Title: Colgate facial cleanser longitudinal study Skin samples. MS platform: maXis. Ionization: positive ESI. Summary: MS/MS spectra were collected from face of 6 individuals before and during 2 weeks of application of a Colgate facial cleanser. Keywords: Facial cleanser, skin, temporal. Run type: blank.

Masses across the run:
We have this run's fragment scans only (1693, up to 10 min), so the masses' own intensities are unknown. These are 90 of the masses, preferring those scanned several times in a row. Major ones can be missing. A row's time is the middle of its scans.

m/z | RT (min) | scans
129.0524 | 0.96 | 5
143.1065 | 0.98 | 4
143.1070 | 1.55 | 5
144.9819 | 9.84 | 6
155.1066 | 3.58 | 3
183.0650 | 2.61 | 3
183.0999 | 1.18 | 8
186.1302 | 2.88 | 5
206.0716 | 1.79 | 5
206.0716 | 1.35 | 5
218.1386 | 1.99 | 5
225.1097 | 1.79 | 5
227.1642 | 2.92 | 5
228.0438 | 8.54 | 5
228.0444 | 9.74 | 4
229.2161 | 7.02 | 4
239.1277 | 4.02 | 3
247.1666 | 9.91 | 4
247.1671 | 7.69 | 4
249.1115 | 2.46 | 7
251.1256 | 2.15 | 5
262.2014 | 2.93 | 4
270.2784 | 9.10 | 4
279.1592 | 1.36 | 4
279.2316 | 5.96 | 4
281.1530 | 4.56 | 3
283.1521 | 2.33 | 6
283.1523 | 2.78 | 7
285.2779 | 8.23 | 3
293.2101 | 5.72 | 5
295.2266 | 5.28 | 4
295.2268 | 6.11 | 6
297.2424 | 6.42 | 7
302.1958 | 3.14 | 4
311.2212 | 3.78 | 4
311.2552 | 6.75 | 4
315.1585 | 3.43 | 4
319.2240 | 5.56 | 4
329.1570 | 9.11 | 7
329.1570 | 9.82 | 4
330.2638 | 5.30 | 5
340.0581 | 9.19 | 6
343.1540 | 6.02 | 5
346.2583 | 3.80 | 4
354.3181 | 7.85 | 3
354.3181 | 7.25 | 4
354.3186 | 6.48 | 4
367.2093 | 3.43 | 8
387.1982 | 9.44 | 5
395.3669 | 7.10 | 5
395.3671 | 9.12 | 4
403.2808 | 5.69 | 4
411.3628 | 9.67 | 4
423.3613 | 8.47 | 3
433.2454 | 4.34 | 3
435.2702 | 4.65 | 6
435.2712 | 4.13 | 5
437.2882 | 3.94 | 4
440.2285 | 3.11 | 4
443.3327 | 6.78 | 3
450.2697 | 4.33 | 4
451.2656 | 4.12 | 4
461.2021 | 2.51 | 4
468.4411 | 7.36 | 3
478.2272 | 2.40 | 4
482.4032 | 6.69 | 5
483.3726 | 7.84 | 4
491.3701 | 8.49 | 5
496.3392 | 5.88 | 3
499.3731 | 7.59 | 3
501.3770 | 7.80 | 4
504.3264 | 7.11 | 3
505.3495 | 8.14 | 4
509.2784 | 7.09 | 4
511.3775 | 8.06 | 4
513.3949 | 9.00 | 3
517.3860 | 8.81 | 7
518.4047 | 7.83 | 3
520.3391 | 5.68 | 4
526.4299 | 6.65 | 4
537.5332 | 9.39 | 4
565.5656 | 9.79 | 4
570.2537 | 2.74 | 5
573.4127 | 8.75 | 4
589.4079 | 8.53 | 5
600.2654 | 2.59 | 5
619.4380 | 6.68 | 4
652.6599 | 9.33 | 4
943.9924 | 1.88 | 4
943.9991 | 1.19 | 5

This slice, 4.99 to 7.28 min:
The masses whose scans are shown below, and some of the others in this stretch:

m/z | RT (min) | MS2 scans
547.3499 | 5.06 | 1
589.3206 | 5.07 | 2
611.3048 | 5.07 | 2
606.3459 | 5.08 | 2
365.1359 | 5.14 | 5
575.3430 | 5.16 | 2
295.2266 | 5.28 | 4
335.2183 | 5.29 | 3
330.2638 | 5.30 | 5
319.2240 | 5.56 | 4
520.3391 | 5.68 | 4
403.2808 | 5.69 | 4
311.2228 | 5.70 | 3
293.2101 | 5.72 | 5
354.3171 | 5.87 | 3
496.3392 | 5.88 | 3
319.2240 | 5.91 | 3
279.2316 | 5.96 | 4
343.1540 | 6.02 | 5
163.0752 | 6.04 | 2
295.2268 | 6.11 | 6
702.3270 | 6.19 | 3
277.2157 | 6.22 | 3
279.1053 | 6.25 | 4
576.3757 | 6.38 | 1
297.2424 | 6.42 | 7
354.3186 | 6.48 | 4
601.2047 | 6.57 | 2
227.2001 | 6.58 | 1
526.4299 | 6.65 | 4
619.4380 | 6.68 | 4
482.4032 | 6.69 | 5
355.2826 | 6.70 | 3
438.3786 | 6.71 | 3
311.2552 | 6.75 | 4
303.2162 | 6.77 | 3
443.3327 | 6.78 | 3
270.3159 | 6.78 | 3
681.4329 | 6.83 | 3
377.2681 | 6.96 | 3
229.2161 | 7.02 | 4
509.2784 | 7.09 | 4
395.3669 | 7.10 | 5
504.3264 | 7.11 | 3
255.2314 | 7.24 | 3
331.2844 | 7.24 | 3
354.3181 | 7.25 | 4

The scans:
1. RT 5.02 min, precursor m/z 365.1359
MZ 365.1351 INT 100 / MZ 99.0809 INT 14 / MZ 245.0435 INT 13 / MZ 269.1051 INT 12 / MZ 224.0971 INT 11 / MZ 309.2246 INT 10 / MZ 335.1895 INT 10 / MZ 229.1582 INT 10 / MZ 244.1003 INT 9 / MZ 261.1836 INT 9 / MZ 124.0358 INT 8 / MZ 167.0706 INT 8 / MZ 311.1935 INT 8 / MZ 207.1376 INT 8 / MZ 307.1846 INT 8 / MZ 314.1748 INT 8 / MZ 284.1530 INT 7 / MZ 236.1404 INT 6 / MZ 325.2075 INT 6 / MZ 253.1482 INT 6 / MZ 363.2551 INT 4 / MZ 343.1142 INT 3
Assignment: Ion formula probably C20H22NaO5+. This ion alone may not settle the call.

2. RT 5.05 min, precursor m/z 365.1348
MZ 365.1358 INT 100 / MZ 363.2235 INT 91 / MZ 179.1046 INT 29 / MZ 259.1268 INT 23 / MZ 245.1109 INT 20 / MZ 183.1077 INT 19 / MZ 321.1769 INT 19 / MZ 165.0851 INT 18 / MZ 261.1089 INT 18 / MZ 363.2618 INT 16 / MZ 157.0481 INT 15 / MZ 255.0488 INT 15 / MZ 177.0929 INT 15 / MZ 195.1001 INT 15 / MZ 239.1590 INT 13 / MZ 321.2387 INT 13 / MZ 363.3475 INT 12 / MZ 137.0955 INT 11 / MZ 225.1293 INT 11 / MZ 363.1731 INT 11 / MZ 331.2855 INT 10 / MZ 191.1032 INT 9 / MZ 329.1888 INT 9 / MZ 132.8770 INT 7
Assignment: Ion formula probably C20H22NaO5+. This ion alone may not settle the call. Much of the strong signal is not assigned to this ion.

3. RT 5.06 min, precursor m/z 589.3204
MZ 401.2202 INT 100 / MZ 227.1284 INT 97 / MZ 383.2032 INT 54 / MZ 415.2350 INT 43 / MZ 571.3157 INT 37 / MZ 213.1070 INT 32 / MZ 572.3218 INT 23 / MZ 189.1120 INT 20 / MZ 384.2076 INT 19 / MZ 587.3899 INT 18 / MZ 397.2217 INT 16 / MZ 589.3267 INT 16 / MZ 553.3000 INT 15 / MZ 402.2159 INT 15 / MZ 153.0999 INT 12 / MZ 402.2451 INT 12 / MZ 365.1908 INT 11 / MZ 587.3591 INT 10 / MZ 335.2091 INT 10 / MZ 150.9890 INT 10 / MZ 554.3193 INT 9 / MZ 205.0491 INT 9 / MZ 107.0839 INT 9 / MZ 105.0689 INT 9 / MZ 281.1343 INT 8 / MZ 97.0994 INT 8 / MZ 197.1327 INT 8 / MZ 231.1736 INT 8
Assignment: Composition C29H49O12+; not identified further. Confidence 0.96. Likely class: Glycerolipids. This scan alone may not settle the call.
Assigned peaks:
- 589.3267: C29H49O12+ precursor
- 553.3000: C29H45O10+
- 415.2350: C21H35O8+
- 397.2217: C21H33O7+
- 383.2032: C20H31O7+
- 281.1343: C22H17+
- 231.1736: C16H23O+
- 227.1284: C12H19O4+
- 205.0491: C11H9O4+
- 197.1327: C15H17+
- 189.1120: C9H17O4+
- 105.0689: C8H9+

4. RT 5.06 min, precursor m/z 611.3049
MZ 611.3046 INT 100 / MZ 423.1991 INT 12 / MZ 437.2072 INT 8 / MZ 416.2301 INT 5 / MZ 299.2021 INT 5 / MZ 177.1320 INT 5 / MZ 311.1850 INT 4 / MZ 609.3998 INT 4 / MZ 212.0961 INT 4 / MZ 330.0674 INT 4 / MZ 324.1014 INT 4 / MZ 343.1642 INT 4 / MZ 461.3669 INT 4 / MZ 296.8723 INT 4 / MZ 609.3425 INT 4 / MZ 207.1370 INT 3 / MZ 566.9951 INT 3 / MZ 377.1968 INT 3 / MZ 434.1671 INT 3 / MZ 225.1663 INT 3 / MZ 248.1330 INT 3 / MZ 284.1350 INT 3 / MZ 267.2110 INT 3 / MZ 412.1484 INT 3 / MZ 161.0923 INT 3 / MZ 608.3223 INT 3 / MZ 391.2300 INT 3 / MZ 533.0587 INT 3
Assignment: Composition C29H48NaO12+; not identified further. This ion alone may not settle the call.

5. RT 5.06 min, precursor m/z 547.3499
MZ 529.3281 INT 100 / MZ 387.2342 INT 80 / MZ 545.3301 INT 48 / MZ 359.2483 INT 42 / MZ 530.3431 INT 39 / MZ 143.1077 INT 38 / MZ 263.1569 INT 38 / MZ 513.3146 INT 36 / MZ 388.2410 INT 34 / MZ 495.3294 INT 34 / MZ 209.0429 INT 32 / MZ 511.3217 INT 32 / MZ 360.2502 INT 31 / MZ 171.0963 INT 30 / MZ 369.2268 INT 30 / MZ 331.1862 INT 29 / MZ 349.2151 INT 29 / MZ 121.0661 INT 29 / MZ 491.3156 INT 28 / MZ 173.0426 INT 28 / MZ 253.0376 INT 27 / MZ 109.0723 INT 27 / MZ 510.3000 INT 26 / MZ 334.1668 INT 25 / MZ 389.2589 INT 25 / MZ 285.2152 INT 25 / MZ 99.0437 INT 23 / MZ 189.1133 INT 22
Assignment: Ion formula probably C28H51O10+. This scan alone may not settle the call. Much of the strong signal is not assigned to this ion.

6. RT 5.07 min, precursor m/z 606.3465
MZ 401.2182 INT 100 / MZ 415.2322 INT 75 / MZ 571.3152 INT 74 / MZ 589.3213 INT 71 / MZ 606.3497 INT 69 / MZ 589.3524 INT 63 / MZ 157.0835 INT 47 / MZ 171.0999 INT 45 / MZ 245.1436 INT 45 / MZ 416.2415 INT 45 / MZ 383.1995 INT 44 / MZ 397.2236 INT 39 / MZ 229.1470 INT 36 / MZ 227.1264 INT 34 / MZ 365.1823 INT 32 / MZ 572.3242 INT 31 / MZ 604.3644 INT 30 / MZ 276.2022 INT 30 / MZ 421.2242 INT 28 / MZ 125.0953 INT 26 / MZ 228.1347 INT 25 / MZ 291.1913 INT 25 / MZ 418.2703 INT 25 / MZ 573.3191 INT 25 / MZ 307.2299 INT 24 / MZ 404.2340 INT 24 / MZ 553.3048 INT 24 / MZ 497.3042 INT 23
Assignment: Ion formula probably C29H52NO12+. This ion alone may not settle the call.

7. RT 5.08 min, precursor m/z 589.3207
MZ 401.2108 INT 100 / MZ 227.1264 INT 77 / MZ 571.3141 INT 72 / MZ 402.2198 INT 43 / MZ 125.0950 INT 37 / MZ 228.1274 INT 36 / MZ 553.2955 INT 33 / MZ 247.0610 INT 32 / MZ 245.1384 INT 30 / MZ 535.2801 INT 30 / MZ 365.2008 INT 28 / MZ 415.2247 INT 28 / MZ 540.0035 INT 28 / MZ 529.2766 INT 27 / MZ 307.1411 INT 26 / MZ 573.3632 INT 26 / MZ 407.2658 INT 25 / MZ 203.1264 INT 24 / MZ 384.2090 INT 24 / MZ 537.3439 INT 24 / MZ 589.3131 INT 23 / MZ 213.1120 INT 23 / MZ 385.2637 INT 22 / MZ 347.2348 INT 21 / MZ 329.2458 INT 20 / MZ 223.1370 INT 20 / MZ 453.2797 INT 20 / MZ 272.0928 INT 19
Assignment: Composition C29H49O12+; not identified further. This scan alone may not settle the call.

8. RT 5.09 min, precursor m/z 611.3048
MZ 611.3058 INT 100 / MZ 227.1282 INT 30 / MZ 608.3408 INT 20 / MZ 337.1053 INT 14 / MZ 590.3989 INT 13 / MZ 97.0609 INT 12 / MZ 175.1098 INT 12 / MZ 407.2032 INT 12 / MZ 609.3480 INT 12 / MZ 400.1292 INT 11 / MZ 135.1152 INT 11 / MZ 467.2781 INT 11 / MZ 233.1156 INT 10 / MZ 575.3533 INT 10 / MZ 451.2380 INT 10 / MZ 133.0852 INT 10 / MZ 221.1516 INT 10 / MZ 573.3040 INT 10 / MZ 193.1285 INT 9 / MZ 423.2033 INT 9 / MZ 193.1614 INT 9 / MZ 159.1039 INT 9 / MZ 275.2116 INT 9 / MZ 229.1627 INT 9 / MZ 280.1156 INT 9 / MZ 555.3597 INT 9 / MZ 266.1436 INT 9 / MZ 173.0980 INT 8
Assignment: Ion formula probably C29H48NaO12+. This ion alone may not settle the call.

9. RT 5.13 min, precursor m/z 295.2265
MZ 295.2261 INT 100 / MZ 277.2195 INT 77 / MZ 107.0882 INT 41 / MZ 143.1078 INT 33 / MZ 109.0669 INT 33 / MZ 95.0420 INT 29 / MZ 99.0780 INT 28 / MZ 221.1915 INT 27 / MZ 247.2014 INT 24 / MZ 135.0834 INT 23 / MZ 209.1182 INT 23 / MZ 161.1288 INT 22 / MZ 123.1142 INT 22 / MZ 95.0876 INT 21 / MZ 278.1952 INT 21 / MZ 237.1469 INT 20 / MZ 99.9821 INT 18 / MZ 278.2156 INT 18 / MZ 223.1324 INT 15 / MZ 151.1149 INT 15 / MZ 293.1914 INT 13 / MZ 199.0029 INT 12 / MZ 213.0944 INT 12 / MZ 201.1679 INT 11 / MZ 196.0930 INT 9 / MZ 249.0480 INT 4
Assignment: Ion formula probably C18H31O3+.

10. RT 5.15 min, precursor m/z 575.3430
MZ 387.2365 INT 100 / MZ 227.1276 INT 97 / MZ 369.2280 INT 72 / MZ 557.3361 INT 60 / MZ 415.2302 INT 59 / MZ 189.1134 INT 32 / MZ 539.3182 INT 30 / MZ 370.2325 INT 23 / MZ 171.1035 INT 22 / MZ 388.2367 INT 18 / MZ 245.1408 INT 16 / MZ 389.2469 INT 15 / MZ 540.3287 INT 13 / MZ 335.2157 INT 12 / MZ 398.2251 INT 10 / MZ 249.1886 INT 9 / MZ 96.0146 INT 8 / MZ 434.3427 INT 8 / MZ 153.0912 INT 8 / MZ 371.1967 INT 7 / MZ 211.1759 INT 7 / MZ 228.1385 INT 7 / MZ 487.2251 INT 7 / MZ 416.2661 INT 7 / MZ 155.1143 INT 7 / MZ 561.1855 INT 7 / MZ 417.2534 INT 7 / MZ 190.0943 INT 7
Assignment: Ion C29H51O11+, likely [M+H]+ of C29H50O11; structure open. Confidence 0.90. Likely class: Glycerolipids.
Assigned peaks:
- 539.3182: C29H47O9+
- 415.2302: C21H35O8+
- 387.2365: C20H35O7+
- 369.2280: C20H33O6+
- 227.1276: C12H19O4+
- 153.0912: C9H13O2+

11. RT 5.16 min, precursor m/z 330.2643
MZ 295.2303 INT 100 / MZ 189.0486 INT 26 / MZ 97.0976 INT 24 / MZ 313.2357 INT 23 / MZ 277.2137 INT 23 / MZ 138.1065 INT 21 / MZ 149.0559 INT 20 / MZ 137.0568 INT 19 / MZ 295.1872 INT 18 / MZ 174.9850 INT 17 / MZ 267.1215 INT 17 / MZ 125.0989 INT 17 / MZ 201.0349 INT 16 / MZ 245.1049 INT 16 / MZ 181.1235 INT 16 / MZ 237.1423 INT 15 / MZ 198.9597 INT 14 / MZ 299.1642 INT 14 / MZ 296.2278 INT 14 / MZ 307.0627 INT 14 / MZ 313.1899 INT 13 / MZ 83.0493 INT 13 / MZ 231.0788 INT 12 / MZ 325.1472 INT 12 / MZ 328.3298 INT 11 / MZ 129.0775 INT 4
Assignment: Ion formula probably C18H36NO4+. Much of the strong signal is not assigned to this ion.

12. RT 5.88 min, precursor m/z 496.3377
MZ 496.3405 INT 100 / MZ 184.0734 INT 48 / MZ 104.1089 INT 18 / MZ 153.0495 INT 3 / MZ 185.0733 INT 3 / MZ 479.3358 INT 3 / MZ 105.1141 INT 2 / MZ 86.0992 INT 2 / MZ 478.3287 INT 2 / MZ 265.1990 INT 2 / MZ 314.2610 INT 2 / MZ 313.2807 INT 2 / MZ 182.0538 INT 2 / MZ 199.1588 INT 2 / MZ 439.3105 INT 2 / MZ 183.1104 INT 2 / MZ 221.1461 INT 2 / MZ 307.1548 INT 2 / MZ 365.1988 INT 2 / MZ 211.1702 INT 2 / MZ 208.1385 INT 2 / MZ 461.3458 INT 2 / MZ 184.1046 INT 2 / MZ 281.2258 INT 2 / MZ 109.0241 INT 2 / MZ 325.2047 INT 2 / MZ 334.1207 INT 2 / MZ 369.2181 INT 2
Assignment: Composition C24H51NO7P+; not identified further. Confidence 1.00. Likely class: Glycerophospholipids.
Assigned peaks:
- 496.3405: C24H51NO7P+ precursor
- 478.3287: C24H49NO6P+
- 184.0734: C5H15NO4P+

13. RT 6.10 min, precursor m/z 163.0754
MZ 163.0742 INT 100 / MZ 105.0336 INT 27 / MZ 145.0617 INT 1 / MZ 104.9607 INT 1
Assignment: Composition C10H11O2+; not identified further. Possibly formed in the source. Confidence 0.99.
Assigned peaks:
- 163.0742: C10H11O2+ precursor
- 105.0336: C7H5O+

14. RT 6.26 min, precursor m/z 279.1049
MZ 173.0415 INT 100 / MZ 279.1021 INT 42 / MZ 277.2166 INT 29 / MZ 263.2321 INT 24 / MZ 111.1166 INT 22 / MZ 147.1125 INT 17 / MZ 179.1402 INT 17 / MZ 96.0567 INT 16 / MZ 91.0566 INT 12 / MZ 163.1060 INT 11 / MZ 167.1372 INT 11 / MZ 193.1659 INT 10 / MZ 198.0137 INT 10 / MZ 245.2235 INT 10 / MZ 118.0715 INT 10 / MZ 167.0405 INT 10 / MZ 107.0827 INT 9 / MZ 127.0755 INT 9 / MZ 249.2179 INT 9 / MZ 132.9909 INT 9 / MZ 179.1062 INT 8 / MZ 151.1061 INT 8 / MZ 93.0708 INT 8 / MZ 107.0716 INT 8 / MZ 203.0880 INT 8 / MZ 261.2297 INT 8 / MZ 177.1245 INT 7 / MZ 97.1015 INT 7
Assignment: By mass alone: 111.1166 C8H15+, 97.1015 C7H13+, 93.0708 C7H9+. No formula scored well. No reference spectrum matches.

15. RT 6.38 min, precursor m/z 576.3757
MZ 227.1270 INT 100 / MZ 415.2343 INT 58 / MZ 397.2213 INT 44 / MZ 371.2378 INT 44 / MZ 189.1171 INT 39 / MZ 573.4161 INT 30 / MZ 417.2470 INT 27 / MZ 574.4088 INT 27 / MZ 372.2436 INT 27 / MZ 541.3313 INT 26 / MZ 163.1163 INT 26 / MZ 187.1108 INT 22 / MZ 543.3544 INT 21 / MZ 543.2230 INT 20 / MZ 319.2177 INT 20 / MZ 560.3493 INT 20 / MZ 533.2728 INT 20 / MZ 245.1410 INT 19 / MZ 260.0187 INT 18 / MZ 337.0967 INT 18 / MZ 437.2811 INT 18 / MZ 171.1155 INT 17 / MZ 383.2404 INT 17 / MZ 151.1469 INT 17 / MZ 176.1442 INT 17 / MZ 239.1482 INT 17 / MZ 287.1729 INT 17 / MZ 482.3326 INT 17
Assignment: Composition C29H54NO10+; not identified further. This scan alone may not settle the call.

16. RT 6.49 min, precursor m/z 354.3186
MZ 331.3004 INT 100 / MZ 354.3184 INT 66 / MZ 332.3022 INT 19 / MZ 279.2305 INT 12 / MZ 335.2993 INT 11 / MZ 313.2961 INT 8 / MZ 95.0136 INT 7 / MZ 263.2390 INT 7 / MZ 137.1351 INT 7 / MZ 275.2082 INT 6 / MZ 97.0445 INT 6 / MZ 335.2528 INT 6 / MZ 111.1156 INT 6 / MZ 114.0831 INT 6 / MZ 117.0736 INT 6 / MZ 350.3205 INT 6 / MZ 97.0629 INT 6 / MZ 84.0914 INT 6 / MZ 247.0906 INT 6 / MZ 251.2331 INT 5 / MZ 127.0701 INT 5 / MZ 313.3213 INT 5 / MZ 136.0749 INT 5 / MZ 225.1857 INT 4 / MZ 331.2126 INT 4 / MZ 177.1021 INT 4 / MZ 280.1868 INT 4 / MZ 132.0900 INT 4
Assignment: By mass alone: 111.1156 C8H15+, 95.0136 C5H3O2+. No formula scored well. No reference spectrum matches.

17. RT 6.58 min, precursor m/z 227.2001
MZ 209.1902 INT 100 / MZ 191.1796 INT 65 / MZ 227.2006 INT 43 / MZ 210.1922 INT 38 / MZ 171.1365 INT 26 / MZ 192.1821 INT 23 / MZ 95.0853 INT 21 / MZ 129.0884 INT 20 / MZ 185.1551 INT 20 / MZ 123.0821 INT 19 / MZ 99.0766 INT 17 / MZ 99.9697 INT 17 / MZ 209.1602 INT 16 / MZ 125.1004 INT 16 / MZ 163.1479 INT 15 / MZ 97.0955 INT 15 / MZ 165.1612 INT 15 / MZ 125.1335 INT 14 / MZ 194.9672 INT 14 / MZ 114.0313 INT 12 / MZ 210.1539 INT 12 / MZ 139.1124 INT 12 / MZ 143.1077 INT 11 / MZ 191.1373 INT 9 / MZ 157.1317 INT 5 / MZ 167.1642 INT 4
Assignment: Ion C14H27O2+, likely [M+H]+ of C14H26O2; structure open. Confidence 0.96. Likely class: Lactones.
Possible structures for C14H26O2 [M+H]+ (probability):
- gamma-Tetradecalactone, CCCCCCCCCCC1CCC(=O)O1, p=18%
- delta-Tetradecalactone, CCCCCCCCCC1CCCC(=O)O1, p=14%
- 10-pentyloxecan-2-one, CCCCCC1CCCCCCCC(=O)O1, p=3%
- not listed, p=65%
Assigned peaks:
- 227.2006: C14H27O2+ precursor
- 209.1902: C14H25O+
- 191.1796: C14H23+
- 171.1365: C10H19O2+
- 163.1479: C12H19+
- 143.1077: C8H15O2+
- 139.1124: C9H15O+
- 125.1335: C9H17+
- 95.0853: C7H11+

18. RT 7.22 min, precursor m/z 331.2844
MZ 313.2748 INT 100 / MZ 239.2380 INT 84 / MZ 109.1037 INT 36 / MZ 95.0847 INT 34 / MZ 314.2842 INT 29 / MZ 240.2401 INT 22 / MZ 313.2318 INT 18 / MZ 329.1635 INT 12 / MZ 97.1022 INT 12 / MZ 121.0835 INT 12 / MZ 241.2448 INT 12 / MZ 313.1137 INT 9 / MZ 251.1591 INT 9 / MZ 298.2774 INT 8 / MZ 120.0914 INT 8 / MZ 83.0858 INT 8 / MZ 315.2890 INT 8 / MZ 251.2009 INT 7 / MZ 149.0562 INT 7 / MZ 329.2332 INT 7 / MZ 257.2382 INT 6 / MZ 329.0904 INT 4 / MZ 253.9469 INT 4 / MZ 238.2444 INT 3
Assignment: Ion C19H39O4+, likely [M+H]+ of C19H38O4; structure open. Confidence 0.90.
Assigned peaks:
- 313.2748: C19H37O3+
- 251.2009: C16H27O2+
- 239.2380: C16H31O+
- 97.1022: C7H13+
- 95.0847: C7H11+
- 83.0858: C6H11+

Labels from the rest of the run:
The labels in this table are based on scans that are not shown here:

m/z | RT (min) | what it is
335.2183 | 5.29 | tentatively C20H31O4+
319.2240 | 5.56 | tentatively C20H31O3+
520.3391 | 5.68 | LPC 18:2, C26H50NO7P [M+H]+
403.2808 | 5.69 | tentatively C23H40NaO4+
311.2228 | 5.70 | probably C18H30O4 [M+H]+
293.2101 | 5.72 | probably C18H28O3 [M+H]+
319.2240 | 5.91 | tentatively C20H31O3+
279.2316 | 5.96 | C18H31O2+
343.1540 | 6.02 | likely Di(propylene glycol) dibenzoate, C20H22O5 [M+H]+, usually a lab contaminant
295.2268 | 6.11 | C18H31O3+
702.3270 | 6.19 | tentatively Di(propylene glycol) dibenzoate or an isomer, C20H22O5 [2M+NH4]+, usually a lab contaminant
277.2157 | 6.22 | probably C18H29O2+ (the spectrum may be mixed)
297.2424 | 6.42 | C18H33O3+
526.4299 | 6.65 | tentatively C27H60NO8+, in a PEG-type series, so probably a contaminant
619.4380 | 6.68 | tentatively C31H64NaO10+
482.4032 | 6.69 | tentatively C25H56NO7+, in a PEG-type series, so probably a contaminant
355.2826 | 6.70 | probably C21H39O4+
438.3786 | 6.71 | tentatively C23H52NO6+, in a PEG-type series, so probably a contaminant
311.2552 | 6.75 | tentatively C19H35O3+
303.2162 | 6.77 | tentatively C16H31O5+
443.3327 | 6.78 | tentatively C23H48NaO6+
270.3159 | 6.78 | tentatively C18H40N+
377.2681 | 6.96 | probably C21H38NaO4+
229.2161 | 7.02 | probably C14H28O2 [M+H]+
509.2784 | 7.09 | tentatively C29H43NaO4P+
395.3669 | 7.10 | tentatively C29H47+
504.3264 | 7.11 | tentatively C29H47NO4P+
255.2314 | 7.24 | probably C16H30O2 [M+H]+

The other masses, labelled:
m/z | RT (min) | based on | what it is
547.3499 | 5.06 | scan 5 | tentatively C28H51O10+ (the spectrum may be mixed)
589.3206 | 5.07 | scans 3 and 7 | probably C29H49O12+
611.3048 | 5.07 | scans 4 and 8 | probably C29H48NaO12+
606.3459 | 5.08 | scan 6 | tentatively C29H52NO12+
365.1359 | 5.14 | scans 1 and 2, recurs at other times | tentatively C20H22NaO5+ (perhaps background, or a peak's tail)
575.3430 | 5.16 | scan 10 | probably C29H50O11 [M+H]+
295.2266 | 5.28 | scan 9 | tentatively C18H31O3+
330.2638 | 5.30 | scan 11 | tentatively C18H36NO4+ (the spectrum may be mixed)
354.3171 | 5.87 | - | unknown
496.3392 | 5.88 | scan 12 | C24H51NO7P+
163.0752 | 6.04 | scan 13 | C10H11O2+
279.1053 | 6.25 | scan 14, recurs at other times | unknown (perhaps background, or a peak's tail)
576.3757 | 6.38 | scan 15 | probably C29H54NO10+
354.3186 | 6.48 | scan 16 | unknown
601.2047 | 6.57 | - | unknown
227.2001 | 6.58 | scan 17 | probably C14H26O2 [M+H]+
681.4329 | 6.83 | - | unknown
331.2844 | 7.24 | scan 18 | probably C19H38O4 [M+H]+
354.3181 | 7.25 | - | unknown